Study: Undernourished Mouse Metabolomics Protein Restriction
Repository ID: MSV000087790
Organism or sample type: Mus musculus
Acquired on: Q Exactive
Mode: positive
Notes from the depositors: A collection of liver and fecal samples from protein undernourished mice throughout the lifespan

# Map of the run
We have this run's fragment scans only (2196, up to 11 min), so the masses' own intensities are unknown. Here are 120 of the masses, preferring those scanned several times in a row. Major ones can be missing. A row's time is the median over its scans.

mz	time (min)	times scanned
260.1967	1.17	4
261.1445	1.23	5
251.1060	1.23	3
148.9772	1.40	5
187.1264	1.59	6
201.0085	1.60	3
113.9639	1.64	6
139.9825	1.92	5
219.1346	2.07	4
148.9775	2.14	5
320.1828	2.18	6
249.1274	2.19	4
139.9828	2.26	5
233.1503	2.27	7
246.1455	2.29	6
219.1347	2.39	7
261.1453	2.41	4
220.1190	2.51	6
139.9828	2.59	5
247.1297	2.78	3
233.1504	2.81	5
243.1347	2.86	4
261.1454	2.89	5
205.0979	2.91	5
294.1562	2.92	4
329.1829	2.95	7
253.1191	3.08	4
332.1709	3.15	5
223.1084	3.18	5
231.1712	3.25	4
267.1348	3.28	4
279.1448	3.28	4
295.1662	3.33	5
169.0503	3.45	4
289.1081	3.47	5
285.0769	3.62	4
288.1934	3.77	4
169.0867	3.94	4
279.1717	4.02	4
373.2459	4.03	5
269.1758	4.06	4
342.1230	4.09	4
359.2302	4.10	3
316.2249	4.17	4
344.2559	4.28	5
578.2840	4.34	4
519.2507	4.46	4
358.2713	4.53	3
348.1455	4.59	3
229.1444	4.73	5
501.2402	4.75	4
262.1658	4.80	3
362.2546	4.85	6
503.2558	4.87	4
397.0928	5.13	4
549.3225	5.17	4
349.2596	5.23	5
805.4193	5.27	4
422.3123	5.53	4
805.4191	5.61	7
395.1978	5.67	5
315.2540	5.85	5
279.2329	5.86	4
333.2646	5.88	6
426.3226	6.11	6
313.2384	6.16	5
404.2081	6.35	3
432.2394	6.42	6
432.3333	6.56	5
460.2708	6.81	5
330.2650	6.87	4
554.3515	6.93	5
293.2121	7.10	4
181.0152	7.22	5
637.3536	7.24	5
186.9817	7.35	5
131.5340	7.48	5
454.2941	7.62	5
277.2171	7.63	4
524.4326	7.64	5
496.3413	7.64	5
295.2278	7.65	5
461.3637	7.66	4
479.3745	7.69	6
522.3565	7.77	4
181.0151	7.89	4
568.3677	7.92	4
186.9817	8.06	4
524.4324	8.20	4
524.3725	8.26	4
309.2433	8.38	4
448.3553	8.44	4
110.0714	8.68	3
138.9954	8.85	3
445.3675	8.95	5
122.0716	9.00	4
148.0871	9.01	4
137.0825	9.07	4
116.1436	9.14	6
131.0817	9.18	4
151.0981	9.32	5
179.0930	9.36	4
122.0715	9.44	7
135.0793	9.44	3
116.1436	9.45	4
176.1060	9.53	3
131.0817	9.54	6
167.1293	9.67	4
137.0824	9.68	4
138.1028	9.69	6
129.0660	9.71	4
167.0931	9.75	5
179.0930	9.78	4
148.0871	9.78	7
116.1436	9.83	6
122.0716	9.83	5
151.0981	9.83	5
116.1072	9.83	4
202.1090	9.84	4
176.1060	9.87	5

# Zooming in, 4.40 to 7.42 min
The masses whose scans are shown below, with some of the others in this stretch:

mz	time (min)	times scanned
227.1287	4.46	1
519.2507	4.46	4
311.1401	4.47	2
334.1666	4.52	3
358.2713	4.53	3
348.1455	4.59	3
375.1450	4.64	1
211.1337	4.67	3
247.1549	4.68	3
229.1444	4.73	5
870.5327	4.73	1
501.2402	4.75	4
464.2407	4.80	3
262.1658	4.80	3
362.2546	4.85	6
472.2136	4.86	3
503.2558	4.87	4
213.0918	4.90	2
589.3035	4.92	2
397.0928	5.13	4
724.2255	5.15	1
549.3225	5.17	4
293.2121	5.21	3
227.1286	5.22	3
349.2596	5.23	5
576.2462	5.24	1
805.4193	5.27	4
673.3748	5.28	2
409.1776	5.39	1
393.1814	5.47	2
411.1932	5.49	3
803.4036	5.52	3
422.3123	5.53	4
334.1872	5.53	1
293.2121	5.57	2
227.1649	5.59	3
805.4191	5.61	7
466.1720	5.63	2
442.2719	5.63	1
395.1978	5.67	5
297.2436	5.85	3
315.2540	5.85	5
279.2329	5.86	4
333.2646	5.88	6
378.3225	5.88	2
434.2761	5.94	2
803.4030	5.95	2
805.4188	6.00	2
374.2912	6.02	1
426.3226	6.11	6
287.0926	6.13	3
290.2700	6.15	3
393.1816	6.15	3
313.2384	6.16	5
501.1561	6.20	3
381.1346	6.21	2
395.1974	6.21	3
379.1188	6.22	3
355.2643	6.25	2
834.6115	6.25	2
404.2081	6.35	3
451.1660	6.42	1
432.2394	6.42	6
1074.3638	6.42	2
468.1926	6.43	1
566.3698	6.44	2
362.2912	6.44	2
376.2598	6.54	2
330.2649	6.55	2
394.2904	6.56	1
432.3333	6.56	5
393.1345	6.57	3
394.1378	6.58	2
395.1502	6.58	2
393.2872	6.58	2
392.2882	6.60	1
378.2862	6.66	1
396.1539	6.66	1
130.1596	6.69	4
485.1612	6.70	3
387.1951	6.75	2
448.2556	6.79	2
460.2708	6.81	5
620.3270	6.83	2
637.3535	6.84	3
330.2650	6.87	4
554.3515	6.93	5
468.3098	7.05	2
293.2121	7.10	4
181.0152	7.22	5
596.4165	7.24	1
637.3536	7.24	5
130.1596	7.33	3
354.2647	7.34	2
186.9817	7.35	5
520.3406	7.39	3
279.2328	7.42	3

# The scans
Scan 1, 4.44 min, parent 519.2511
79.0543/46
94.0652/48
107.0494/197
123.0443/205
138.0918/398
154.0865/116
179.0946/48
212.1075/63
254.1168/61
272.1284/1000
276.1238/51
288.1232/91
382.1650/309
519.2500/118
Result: Best ion formula, uncertain: C30H35N2O6+.
Assigned peaks:
- 519.2500 precursor
- 382.1650 C22H24NO5+
- 288.1232 C16H18NO4+
- 276.1238 C15H18NO4+
- 272.1284 C16H18NO3+
- 212.1075 C14H14NO+
- 154.0865 C8H12NO2+
- 138.0918 C8H12NO+
- 123.0443 C7H7O2+
- 107.0494 C7H7O+
- 94.0652 C6H8N+
- 79.0543 C6H7+

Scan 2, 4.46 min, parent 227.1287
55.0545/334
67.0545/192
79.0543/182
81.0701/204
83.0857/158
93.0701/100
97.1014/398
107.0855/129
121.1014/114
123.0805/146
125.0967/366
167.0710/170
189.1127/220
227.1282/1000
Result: Mass differences fit C6H10O4 to 81.0701. Low-mass fragments fit 167.0710 C9H11O3+, 125.0967 C8H13O+, 123.0805 C8H11O+, 121.1014 C9H13+, 107.0855 C8H11+, 97.1014 C7H13+, 93.0701 C7H9+, 83.0857 C6H11+, 81.0701 C6H9+, 79.0543 C6H7+, 67.0545 C5H7+, 55.0545 C4H7+. No formula scored well. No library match.

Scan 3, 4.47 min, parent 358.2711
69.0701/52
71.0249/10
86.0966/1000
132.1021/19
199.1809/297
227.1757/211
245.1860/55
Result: C18H36N3O4+; most likely C18H35N3O4 as [M+H]+. No structure assigned.
Assigned peaks:
- 245.1860 C12H25N2O3+
- 227.1757 C12H23N2O2+
- 199.1809 C11H23N2O+
- 86.0966 C5H12N+
- 69.0701 C5H9+
Candidates for C18H35N3O4 [M+H]+, with the chance of each:
- Leu-leu-leu, CC(C)CC(N)C(=O)NC(CC(C)C)C(=O)NC(CC(C)C)C(=O)O 0.15
- Ile-Ile-Ile, CCC(C)C(N)C(=O)NC(C(=O)NC(C(=O)O)C(C)CC)C(C)CC 0.04
- not listed 0.81

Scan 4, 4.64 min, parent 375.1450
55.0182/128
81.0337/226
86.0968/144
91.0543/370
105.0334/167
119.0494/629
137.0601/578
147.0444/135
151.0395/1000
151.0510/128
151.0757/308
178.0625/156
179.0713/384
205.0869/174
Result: Low-mass fragments fit 91.0543 C7H7+, 86.0968 C5H12N+, 81.0337 C5H5O+, 55.0182 C3H3O+. Often a marker: 91.0543 (benzyl or tropylium); isomers are possible. No formula scored well. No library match.

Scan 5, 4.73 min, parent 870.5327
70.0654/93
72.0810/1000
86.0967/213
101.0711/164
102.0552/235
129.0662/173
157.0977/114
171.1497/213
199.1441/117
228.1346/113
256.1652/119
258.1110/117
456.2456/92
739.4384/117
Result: Low-mass fragments fit 171.1497 C9H19N2O+, 157.0977 C7H13N2O2+, 129.0662 C5H9N2O2+, 102.0552 C4H8NO2+, 101.0711 C4H9N2O+, 86.0967 C5H12N+, 72.0810 C4H10N+, 70.0654 C4H8N+. Often a marker: 86.0967 (leucine or isoleucine immonium); isomers are possible. No formula scored well. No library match.

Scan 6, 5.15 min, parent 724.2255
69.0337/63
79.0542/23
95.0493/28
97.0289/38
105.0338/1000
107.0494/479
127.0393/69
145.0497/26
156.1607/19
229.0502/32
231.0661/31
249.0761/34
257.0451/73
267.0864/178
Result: Formula candidates: C36H38NO15+, score 0.52. If C36H38NO15+: peaks explained: 267.0864 C13H15O6+, 257.0451 C14H9O5+, 127.0393 C6H7O3+, 107.0494 C7H7O+, 105.0338 C7H5O+, 69.0337 C4H5O+. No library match.

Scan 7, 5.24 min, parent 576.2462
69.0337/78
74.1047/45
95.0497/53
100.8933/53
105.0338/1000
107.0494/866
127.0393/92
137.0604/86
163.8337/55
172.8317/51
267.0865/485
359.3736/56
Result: Best ion formula, uncertain: C29H38NO11+.
Assigned peaks:
- 267.0865 C13H15O6+
- 137.0604 C8H9O2+
- 127.0393 C6H7O3+
- 107.0494 C7H7O+
- 105.0338 C7H5O+
- 95.0497 C6H7O+
- 69.0337 C4H5O+

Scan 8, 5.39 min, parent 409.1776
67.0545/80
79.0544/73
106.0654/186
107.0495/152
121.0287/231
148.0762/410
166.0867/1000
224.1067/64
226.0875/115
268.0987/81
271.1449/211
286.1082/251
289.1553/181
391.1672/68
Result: C23H25N2O5+; most likely C23H24N2O5 as [M+H]+. No structure assigned. Class: Benzene and substituted derivatives.
Assigned peaks:
- 391.1672 C23H23N2O4+ loss of H2O
- 289.1553 C16H21N2O3+
- 286.1082 C16H16NO4+
- 271.1449 C16H19N2O2+
- 226.0875 C14H12NO2+
- 224.1067 C15H14NO+
- 166.0867 C9H12NO2+
- 148.0762 C9H10NO+
- 121.0287 C7H5O2+
- 107.0495 C7H7O+
- 106.0654 C7H8N+
- 79.0544 C6H7+
- 67.0545 C5H7+

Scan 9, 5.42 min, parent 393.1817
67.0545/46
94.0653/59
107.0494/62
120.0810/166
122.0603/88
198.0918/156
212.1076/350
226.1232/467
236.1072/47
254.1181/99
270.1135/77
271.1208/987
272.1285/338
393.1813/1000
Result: The ion is C23H25N2O4+. Another ion of the same compound would help confirm this.
Assigned peaks:
- 393.1813 precursor
- 272.1285 C16H18NO3+
- 271.1208 C16H17NO3+•
- 270.1135 C16H16NO3+
- 254.1181 C16H16NO2+
- 236.1072 C16H14NO+
- 226.1232 C15H16NO+
- 212.1076 C14H14NO+
- 198.0918 C13H12NO+
- 122.0603 C7H8NO+
- 120.0810 C8H10N+
- 107.0494 C7H7O+
- 94.0653 C6H8N+
- 67.0545 C5H7+

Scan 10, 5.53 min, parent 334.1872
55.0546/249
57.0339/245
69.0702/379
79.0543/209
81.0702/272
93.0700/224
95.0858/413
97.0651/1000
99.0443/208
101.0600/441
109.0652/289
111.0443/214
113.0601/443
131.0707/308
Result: The ion is C15H28NO7+.
Assigned peaks:
- 131.0707 C6H11O3+
- 113.0601 C6H9O2+
- 111.0443 C6H7O2+
- 109.0652 C7H9O+
- 101.0600 C5H9O2+
- 99.0443 C5H7O2+
- 97.0651 C6H9O+
- 95.0858 C7H11+
- 93.0700 C7H9+
- 81.0702 C6H9+
- 79.0543 C6H7+
- 69.0702 C5H9+
- 57.0339 C3H5O+
- 55.0546 C4H7+

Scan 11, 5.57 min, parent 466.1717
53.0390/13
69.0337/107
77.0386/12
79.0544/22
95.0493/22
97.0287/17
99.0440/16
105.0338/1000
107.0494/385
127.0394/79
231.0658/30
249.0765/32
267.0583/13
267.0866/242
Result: C22H28NO10+; most likely C22H24O10 as [M+NH4]+. No structure assigned.
Assigned peaks:
- 267.0866 C13H15O6+
- 127.0394 C6H7O3+
- 107.0494 C7H7O+
- 105.0338 C7H5O+
- 69.0337 C4H5O+

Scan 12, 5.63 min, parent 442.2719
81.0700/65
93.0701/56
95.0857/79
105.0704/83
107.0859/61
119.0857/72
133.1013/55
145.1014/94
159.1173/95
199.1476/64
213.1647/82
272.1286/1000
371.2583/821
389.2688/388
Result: Formula candidates: C25H36N3O4+, score 0.56. If right, neutral C25H35N3O4, [M+H]+. If C25H36N3O4+: assigned ions: 371.2583 C24H35O3+, 272.1286 C16H18NO3+, 213.1647 C16H21+, 199.1476 C15H19+, 159.1173 C12H15+, 145.1014 C11H13+, 133.1013 C10H13+, 119.0857 C9H11+, 107.0859 C8H11+, 105.0704 C8H9+, 95.0857 C7H11+, 93.0701 C7H9+, 81.0700 C6H9+. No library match.

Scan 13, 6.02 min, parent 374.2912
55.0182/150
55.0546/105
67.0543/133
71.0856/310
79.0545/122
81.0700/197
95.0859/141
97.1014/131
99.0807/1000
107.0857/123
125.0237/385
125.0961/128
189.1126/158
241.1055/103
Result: Best ion formula, uncertain: C20H40NO5+.
Assigned peaks:
- 189.1126 C9H17O4+
- 125.0961 C8H13O+
- 125.0237 C6H5O3+
- 107.0857 C8H11+
- 99.0807 C6H11O+
- 97.1014 C7H13+
- 95.0859 C7H11+
- 81.0700 C6H9+
- 79.0545 C6H7+
- 71.0856 C5H11+
- 67.0543 C5H7+
- 55.0546 C4H7+
- 55.0182 C3H3O+

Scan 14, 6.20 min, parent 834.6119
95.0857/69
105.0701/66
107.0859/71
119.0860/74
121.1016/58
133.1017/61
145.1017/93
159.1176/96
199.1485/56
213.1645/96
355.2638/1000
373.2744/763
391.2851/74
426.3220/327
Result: Tentatively cholic acid, CC(CCC(=O)O)C1CCC2C3C(O)CC4CC(O)CCC4(C)C3CC(O)C12C (C24H40O5, [2M+NH4]+). Another ion of the same compound would help confirm this.
Assigned peaks:
- 426.3220 C24H44NO5+
- 391.2851 C24H39O4+
- 373.2744 C24H37O3+
- 355.2638 C24H35O2+
- 213.1645 C16H21+
- 199.1485 C15H19+
- 159.1176 C12H15+
- 145.1017 C11H13+
- 133.1017 C10H13+
- 121.1016 C9H13+
- 119.0860 C9H11+
- 107.0859 C8H11+
- 105.0701 C8H9+
- 95.0857 C7H11+

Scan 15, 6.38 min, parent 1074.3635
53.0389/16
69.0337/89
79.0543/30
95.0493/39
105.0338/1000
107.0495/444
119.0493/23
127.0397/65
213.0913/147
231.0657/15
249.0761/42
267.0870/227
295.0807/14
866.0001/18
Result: Low-mass fragments fit 127.0397 C6H7O3+, 107.0495 C7H7O+, 69.0337 C4H5O+. No formula scored well. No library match.

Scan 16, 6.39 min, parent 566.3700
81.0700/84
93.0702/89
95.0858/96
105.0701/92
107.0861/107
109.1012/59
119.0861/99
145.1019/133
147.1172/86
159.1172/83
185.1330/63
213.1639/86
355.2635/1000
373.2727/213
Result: C31H52NO8+; most likely C31H48O8 as [M+NH4]+. No structure assigned.
Assigned peaks:
- 355.2635 C24H35O2+
- 213.1639 C16H21+
- 185.1330 C14H17+
- 159.1172 C12H15+
- 147.1172 C11H15+
- 145.1019 C11H13+
- 119.0861 C9H11+
- 109.1012 C8H13+
- 107.0861 C8H11+
- 105.0701 C8H9+
- 95.0858 C7H11+
- 93.0702 C7H9+
- 81.0700 C6H9+

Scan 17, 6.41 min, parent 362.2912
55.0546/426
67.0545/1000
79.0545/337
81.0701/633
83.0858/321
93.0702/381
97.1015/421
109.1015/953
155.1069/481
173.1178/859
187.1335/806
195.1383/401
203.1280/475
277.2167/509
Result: C19H40NO5+; most likely C19H36O5 as [M+NH4]+. No structure assigned. Class: Fatty Acyls.
Assigned peaks:
- 277.2167 C18H29O2+
- 203.1280 C10H19O4+
- 195.1383 C12H19O2+
- 187.1335 C10H19O3+
- 173.1178 C9H17O3+
- 155.1069 C9H15O2+
- 109.1015 C8H13+
- 97.1015 C7H13+
- 93.0702 C7H9+
- 83.0858 C6H11+
- 81.0701 C6H9+
- 79.0545 C6H7+
- 67.0545 C5H7+
- 55.0546 C4H7+

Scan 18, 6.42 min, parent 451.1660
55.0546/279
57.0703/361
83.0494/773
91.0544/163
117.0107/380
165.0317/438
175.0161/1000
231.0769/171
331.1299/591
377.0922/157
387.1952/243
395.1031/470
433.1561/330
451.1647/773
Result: Best ion formula, uncertain: C19H33O8P2+.
Assigned peaks:
- 451.1647 precursor
- 433.1561 C19H31O7P2+ loss of H2O
- 395.1031 C15H25O8P2+ loss of C4H8
- 377.0922 C15H23O7P2+ loss of C4H10O
- 175.0161 C6H8O4P+
- 165.0317 C5H10O4P+
- 91.0544 C7H7+
- 83.0494 C5H7O+
- 57.0703 C4H9+
- 55.0546 C4H7+

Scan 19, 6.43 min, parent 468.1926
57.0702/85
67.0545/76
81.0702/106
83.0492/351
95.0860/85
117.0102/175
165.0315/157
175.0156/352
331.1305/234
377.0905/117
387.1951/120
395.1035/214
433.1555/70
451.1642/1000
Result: Low-mass fragments fit 95.0860 C7H11+, 83.0492 C5H7O+, 81.0702 C6H9+, 67.0545 C5H7+, 57.0702 C4H9+. Formula candidates: C19H36NO8P2+, score 0.20. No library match.

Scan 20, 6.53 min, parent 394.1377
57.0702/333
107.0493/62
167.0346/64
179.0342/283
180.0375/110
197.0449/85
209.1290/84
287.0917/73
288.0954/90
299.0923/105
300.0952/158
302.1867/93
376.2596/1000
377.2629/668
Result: The ion is C23H21O6+. What was isolated is the M+1 isotope of that ion.

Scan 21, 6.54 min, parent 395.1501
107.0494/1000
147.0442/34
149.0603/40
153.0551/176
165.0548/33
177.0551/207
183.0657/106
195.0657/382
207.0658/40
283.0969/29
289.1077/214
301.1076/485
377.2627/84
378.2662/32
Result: Tentatively COc1cc(O)c(Cc2ccccc2O)c(O)c1C(=O)CCc1ccc(O)cc1 (C23H22O6, [M+H]+). Class: Diarylheptanoids.
Assigned peaks:
- 301.1076 C17H17O5+ loss of C6H6O
- 289.1077 C16H17O5+
- 195.0657 C10H11O4+
- 183.0657 C9H11O4+
- 177.0551 C10H9O3+
- 153.0551 C8H9O3+
- 149.0603 C9H9O2+
- 107.0494 C7H7O+
Candidates for C23H22O6 [M+H]+, with the chance of each:
- COc1cc(O)c(Cc2ccccc2O)c(O)c1C(=O)CCc1ccc(O)cc1 0.60
- not listed 0.40

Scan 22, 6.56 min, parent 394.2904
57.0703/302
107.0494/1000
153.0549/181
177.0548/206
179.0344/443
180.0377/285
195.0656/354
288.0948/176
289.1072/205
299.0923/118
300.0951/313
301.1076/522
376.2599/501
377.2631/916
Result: Best ion formula, uncertain: C21H37N4O3+. What was isolated is the M+1 isotope of that ion.

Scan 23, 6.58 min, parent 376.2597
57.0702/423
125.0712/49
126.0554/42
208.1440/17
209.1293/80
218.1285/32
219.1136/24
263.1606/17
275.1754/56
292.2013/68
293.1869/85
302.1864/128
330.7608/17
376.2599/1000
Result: Likely CC(C)(C)C(=O)Nc1cc(NC(=O)C(C)(C)C)cc(NC(=O)C(C)(C)C)c1 (C21H33N3O3, [M+H]+). Class: Benzene and substituted derivatives.
Assigned peaks:
- 376.2599 precursor
- 302.1864 C17H24N3O2+ loss of C4H10O
- 293.1869 C16H25N2O3+ loss of C5H9N
- 275.1754 C16H23N2O2+ (piece *c1cc(NC(=O)C(C)(C)C)cc(NC(=O)C(C)(C)C)c1)
- 219.1136 C12H15N2O2+
- 218.1285 C12H16N3O+
- 209.1293 C11H17N2O2+
- 126.0554 C6H8NO2+
- 125.0712 C6H9N2O+
- 57.0702 C4H9+ (piece *C(C)(C)C)
Candidates for C21H33N3O3 [M+H]+, with the chance of each:
- CC(C)(C)C(=O)Nc1cc(NC(=O)C(C)(C)C)cc(NC(=O)C(C)(C)C)c1 0.75
- not listed 0.25

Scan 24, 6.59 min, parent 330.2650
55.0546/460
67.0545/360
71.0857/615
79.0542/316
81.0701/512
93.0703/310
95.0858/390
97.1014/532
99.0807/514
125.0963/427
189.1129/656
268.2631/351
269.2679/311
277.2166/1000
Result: The ion is C18H36NO4+. Class: Fatty Acyls.
Assigned peaks:
- 277.2166 C18H29O2+ loss of 2 H2O + NH3
- 268.2631 C17H34NO+ loss of CH2O3
- 189.1129 C9H17O4+
- 125.0963 C8H13O+
- 99.0807 C6H11O+
- 97.1014 C7H13+
- 95.0858 C7H11+
- 93.0703 C7H9+
- 81.0701 C6H9+
- 79.0542 C6H7+
- 71.0857 C5H11+
- 67.0545 C5H7+
- 55.0546 C4H7+

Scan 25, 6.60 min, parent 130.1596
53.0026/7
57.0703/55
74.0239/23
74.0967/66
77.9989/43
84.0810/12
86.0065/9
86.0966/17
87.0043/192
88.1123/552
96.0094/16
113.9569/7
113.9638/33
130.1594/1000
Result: The ion is C8H20N+. Class: Organonitrogen compounds.
Assigned peaks:
- 130.1594 precursor
- 88.1123 C5H14N+ loss of C3H6
- 74.0967 C4H12N+ loss of C4H8
- 57.0703 C4H9+ loss of C4H11N

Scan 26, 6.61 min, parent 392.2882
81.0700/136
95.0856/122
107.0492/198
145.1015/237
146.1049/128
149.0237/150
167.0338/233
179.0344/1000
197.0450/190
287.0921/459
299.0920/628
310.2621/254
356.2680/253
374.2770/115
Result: Likely 12-Ketolithocholic acid, CC(CCC(=O)O)C1CCC2C3CCC4CC(O)CCC4(C)C3CC(=O)C12C or a close isomer (C24H38O4, [M+H]+). Class: Steroids and steroid derivatives. What was isolated is the M+1 isotope of that ion.

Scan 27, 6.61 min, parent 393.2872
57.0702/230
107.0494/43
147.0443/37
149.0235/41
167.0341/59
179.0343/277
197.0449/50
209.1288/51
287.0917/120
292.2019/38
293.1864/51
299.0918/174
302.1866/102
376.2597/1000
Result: Comes out with scan 23, and together they fit one molecule, C21H33N3O3, as [M+H]+ there and [M+NH4]+ here. Likely CC(C)(C)C(=O)Nc1cc(NC(=O)C(C)(C)C)cc(NC(=O)C(C)(C)C)c1 (C21H33N3O3, [M+NH4]+).
Assigned peaks:
- 376.2597 C21H34N3O3+ loss of NH3
- 293.1864 C16H25N2O3+
- 209.1288 C11H17N2O2+
- 149.0235 C8H5O3+
- 107.0494 C7H7O+
- 57.0702 C4H9+ (piece *C(C)(C)C)
Candidates for C21H33N3O3 [M+NH4]+, with the chance of each:
- CC(C)(C)C(=O)Nc1cc(NC(=O)C(C)(C)C)cc(NC(=O)C(C)(C)C)c1 0.75
- not listed 0.25

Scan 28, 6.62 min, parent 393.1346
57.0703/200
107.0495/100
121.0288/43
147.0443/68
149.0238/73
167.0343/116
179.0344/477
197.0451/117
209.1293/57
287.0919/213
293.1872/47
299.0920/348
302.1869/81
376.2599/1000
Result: The ion is C23H21O6+. Class: Diarylheptanoids.
Assigned peaks:
- 299.0920 C17H15O5+ loss of C6H6O
- 287.0919 C16H15O5+
- 197.0451 C9H9O5+
- 179.0344 C9H7O4+
- 167.0343 C8H7O4+
- 149.0238 C8H5O3+
- 147.0443 C9H7O2+
- 121.0288 C7H5O2+
- 107.0495 C7H7O+
- 57.0703 C4H9+

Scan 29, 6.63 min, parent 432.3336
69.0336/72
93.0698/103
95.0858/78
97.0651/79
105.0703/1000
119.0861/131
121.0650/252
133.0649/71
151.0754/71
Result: Best ion formula, uncertain: C23H46NO6+. Another ion of the same compound would help confirm this.
Assigned peaks:
- 151.0754 C9H11O2+
- 133.0649 C9H9O+
- 121.0650 C8H9O+
- 119.0861 C9H11+
- 105.0703 C8H9+
- 97.0651 C6H9O+
- 95.0858 C7H11+
- 93.0698 C7H9+
- 69.0336 C4H5O+

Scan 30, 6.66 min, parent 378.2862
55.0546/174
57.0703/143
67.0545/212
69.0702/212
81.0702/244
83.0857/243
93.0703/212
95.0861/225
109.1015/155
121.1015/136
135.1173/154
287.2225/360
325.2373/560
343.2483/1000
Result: A weak lead: MG 16:1;O2, C19H36O6, [M+NH4]+.
Assigned peaks:
- 343.2483 C19H35O5+ loss of H2O + NH3
- 325.2373 C19H33O4+ loss of 2 H2O + NH3
- 287.2225 C16H31O4+ loss of C3H9NO2
- 135.1173 C10H15+
- 121.1015 C9H13+
- 109.1015 C8H13+
- 95.0861 C7H11+
- 93.0703 C7H9+
- 83.0857 C6H11+
- 81.0702 C6H9+
- 69.0702 C5H9+
- 67.0545 C5H7+
- 57.0703 C4H9+
- 55.0546 C4H7+

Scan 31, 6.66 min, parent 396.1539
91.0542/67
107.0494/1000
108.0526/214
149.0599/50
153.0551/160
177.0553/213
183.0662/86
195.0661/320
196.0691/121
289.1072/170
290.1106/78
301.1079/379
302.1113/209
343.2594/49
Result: Low-mass fragments fit 153.0551 C8H9O3+, 107.0494 C7H7O+, 91.0542 C7H7+. Formula candidates: C19H23N3NaO5+, score 0.10; C14H27N3O8P+, score 0.08. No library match.

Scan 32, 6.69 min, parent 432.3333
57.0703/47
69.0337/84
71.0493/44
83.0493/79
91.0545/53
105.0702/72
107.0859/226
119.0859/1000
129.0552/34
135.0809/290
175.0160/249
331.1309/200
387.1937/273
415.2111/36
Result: Best ion formula, uncertain: C23H46NO6+. Another ion of the same compound would help confirm this.
Assigned peaks:
- 135.0809 C9H11O+
- 119.0859 C9H11+
- 107.0859 C8H11+
- 105.0702 C8H9+
- 91.0545 C7H7+
- 83.0493 C5H7O+
- 71.0493 C4H7O+
- 69.0337 C4H5O+
- 57.0703 C4H9+

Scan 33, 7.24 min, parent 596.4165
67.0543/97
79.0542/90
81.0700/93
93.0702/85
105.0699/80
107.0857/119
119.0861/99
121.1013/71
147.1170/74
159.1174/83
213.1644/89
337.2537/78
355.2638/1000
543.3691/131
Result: Low-mass fragments fit 159.1174 C12H15+, 147.1170 C11H15+, 121.1013 C9H13+, 119.0861 C9H11+, 107.0857 C8H11+, 105.0699 C8H9+, 93.0702 C7H9+, 81.0700 C6H9+, 79.0542 C6H7+, 67.0543 C5H7+. No formula scored well. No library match.

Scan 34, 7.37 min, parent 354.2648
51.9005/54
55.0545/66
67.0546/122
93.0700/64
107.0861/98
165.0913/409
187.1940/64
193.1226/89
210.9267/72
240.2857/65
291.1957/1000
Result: Best ion formula, uncertain: C20H36NO4+.
Assigned peaks:
- 291.1957 C18H27O3+
- 193.1226 C12H17O2+
- 165.0913 C10H13O2+
- 107.0861 C8H11+
- 93.0700 C7H9+
- 67.0546 C5H7+
- 55.0545 C4H7+

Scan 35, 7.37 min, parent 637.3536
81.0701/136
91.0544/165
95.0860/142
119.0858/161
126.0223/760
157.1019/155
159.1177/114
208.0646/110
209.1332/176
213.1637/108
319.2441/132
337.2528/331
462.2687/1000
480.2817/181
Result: C33H53N2O8S+; most likely C33H49NO8S as [M+NH4]+. No structure assigned. Class: Steroids and steroid derivatives.
Assigned peaks:
- 462.2687 C26H40NO4S+
- 319.2441 C24H31+
- 213.1637 C16H21+
- 208.0646 C7H14NO4S+
- 159.1177 C12H15+
- 157.1019 C12H13+
- 126.0223 C2H8NO3S+
- 119.0858 C9H11+
- 95.0860 C7H11+
- 91.0544 C7H7+
- 81.0701 C6H9+
Candidates for C33H49NO8S [M+NH4]+, with the chance of each:
- CC(CCC(=O)NCCS(=O)(=O)O)C1CCC2C3C(O)CC4CC(OC(=O)c5ccccc5)CCC4(C)C3CC(O)C12C (in silico) 0.19
- CC(CCC(=O)NCCS(=O)(=O)O)C1CCC2C3C(O)CC4CC(O)CCC4(C)C3CC(OC(=O)c3ccccc3)C12C (in silico) 0.03
- not listed 0.78

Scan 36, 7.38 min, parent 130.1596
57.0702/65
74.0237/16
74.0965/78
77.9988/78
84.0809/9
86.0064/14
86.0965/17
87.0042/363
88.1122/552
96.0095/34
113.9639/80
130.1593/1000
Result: The ion is C8H20N+.
Assigned peaks:
- 130.1593 precursor
- 88.1122 C5H14N+ loss of C3H6
- 74.0965 C4H12N+ loss of C4H8
- 57.0702 C4H9+ loss of C4H11N

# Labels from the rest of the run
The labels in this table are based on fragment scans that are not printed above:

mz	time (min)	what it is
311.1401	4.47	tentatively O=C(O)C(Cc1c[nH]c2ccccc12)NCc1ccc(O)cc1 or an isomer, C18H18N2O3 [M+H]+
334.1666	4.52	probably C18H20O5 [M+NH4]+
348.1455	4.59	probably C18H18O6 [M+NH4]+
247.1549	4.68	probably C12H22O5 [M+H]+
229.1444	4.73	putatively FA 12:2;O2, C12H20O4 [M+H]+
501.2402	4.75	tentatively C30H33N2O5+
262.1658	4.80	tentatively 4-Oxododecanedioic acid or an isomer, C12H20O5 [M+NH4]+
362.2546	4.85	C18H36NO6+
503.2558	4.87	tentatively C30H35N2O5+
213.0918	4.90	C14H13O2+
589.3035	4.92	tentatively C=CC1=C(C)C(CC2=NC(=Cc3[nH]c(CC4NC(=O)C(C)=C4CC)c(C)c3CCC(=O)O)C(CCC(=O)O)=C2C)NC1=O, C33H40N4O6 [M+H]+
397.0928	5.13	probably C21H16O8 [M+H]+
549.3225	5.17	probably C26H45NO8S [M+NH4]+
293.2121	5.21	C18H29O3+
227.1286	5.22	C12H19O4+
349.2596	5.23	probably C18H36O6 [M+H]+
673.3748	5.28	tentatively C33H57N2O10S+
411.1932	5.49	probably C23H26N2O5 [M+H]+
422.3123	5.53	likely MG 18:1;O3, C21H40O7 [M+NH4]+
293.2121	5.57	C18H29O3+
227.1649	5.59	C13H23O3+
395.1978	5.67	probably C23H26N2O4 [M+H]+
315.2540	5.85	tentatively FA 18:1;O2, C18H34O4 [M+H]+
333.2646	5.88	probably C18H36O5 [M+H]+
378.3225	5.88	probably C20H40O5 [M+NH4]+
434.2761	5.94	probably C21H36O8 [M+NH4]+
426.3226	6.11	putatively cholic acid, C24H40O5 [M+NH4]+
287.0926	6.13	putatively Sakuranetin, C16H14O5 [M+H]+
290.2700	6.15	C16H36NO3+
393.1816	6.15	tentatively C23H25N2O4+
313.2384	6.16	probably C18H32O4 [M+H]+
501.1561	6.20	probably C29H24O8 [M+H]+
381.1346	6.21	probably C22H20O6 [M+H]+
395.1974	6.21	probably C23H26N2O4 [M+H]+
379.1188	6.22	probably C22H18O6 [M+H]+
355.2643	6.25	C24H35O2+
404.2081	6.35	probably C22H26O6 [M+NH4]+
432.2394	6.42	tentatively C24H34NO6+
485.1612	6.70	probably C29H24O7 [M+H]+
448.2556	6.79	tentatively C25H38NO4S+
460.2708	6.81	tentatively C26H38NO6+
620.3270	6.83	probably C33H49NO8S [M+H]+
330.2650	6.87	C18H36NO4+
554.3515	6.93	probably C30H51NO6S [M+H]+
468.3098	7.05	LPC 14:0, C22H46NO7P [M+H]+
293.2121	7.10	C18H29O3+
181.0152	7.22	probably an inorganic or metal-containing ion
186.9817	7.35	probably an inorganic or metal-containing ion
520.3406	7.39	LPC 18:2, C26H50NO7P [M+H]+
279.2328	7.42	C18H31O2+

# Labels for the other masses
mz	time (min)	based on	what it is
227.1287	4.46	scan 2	unknown
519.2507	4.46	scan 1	tentatively C30H35N2O6+
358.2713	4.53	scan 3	probably C18H35N3O4 [M+H]+
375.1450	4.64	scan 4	unknown
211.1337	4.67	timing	probably [M+H-H2O]+ of the molecule that gives 229.1444 (putatively FA 12:2;O2)
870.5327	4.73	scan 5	unknown
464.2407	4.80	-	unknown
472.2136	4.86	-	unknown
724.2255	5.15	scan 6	unknown
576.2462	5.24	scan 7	tentatively C29H38NO11+
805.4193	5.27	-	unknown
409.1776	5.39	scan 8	probably C23H24N2O5 [M+H]+
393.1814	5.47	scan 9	probably C23H25N2O4+
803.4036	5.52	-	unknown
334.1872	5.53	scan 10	C15H28NO7+
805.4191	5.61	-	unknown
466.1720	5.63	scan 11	probably C22H24O10 [M+NH4]+
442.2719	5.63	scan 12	unknown
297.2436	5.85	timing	probably [M+H-H2O]+ of the molecule that gives 315.2540 (tentatively FA 18:1;O2)
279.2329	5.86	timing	probably [M+H-2H2O]+ of the molecule that gives 315.2540 (tentatively FA 18:1;O2)
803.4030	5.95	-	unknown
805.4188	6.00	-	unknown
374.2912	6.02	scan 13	tentatively C20H40NO5+
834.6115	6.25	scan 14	tentatively cholic acid, C24H40O5 [2M+NH4]+
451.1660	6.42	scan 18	tentatively C19H33O8P2+
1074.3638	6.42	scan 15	unknown
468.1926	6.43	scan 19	unknown
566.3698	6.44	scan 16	probably C31H48O8 [M+NH4]+
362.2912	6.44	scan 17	probably C19H36O5 [M+NH4]+
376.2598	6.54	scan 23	likely CC(C)(C)C(=O)Nc1cc(NC(=O)C(C)(C)C)cc(NC(=O)C(C)(C)C)c1, C21H33N3O3 [M+H]+, usually a lab contaminant
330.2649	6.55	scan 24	C18H36NO4+
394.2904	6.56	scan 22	perhaps an isotope peak of C21H37N4O3+
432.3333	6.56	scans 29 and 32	tentatively C23H46NO6+
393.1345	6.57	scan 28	C23H21O6+
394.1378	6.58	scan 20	perhaps an isotope peak of C23H21O6+
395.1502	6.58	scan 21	tentatively COc1cc(O)c(Cc2ccccc2O)c(O)c1C(=O)CCc1ccc(O)cc1, C23H22O6 [M+H]+
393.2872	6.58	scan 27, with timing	probably [M+NH4]+ of the molecule that gives 376.2598 (C21H33N3O3), usually a lab contaminant
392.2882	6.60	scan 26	perhaps an isotope peak of C24H39O4+
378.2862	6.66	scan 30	tentatively MG 16:1;O2, C19H36O6 [M+NH4]+
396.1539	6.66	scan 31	unknown
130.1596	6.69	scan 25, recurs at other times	C8H20N+ (perhaps background, or a peak's tail)
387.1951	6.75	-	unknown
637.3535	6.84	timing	probably [M+NH4]+ of the molecule that gives 620.3270 (C33H49NO8S)
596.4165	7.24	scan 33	unknown
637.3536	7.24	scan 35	probably C33H49NO8S [M+NH4]+
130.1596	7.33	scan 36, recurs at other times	C8H20N+ (perhaps background, or a peak's tail)
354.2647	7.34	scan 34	tentatively C20H36NO4+

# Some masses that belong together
- At 4.73 min, 2 masses probably come from one molecule, putatively FA 12:2;O2 (C12H20O4): 229.1444 [M+H]+ and 211.1337 [M+H-H2O]+.
- At 5.85 min, 3 masses probably come from one molecule, tentatively FA 18:1;O2 (C18H34O4): 315.2540 [M+H]+, 297.2436 [M+H-H2O]+ and 279.2329 [M+H-2H2O]+.
- At 6.54 min, 2 masses probably come from one molecule, likely CC(C)(C)C(=O)Nc1cc(NC(=O)C(C)(C)C)cc(NC(=O)C(C)(C)C)c1 (C21H33N3O3), usually a lab contaminant: 376.2598 [M+H]+ and 393.2872 [M+NH4]+.
- At 6.83 min, 2 masses probably come from one molecule, C33H49NO8S: 620.3270 [M+H]+ and 637.3535 [M+NH4]+.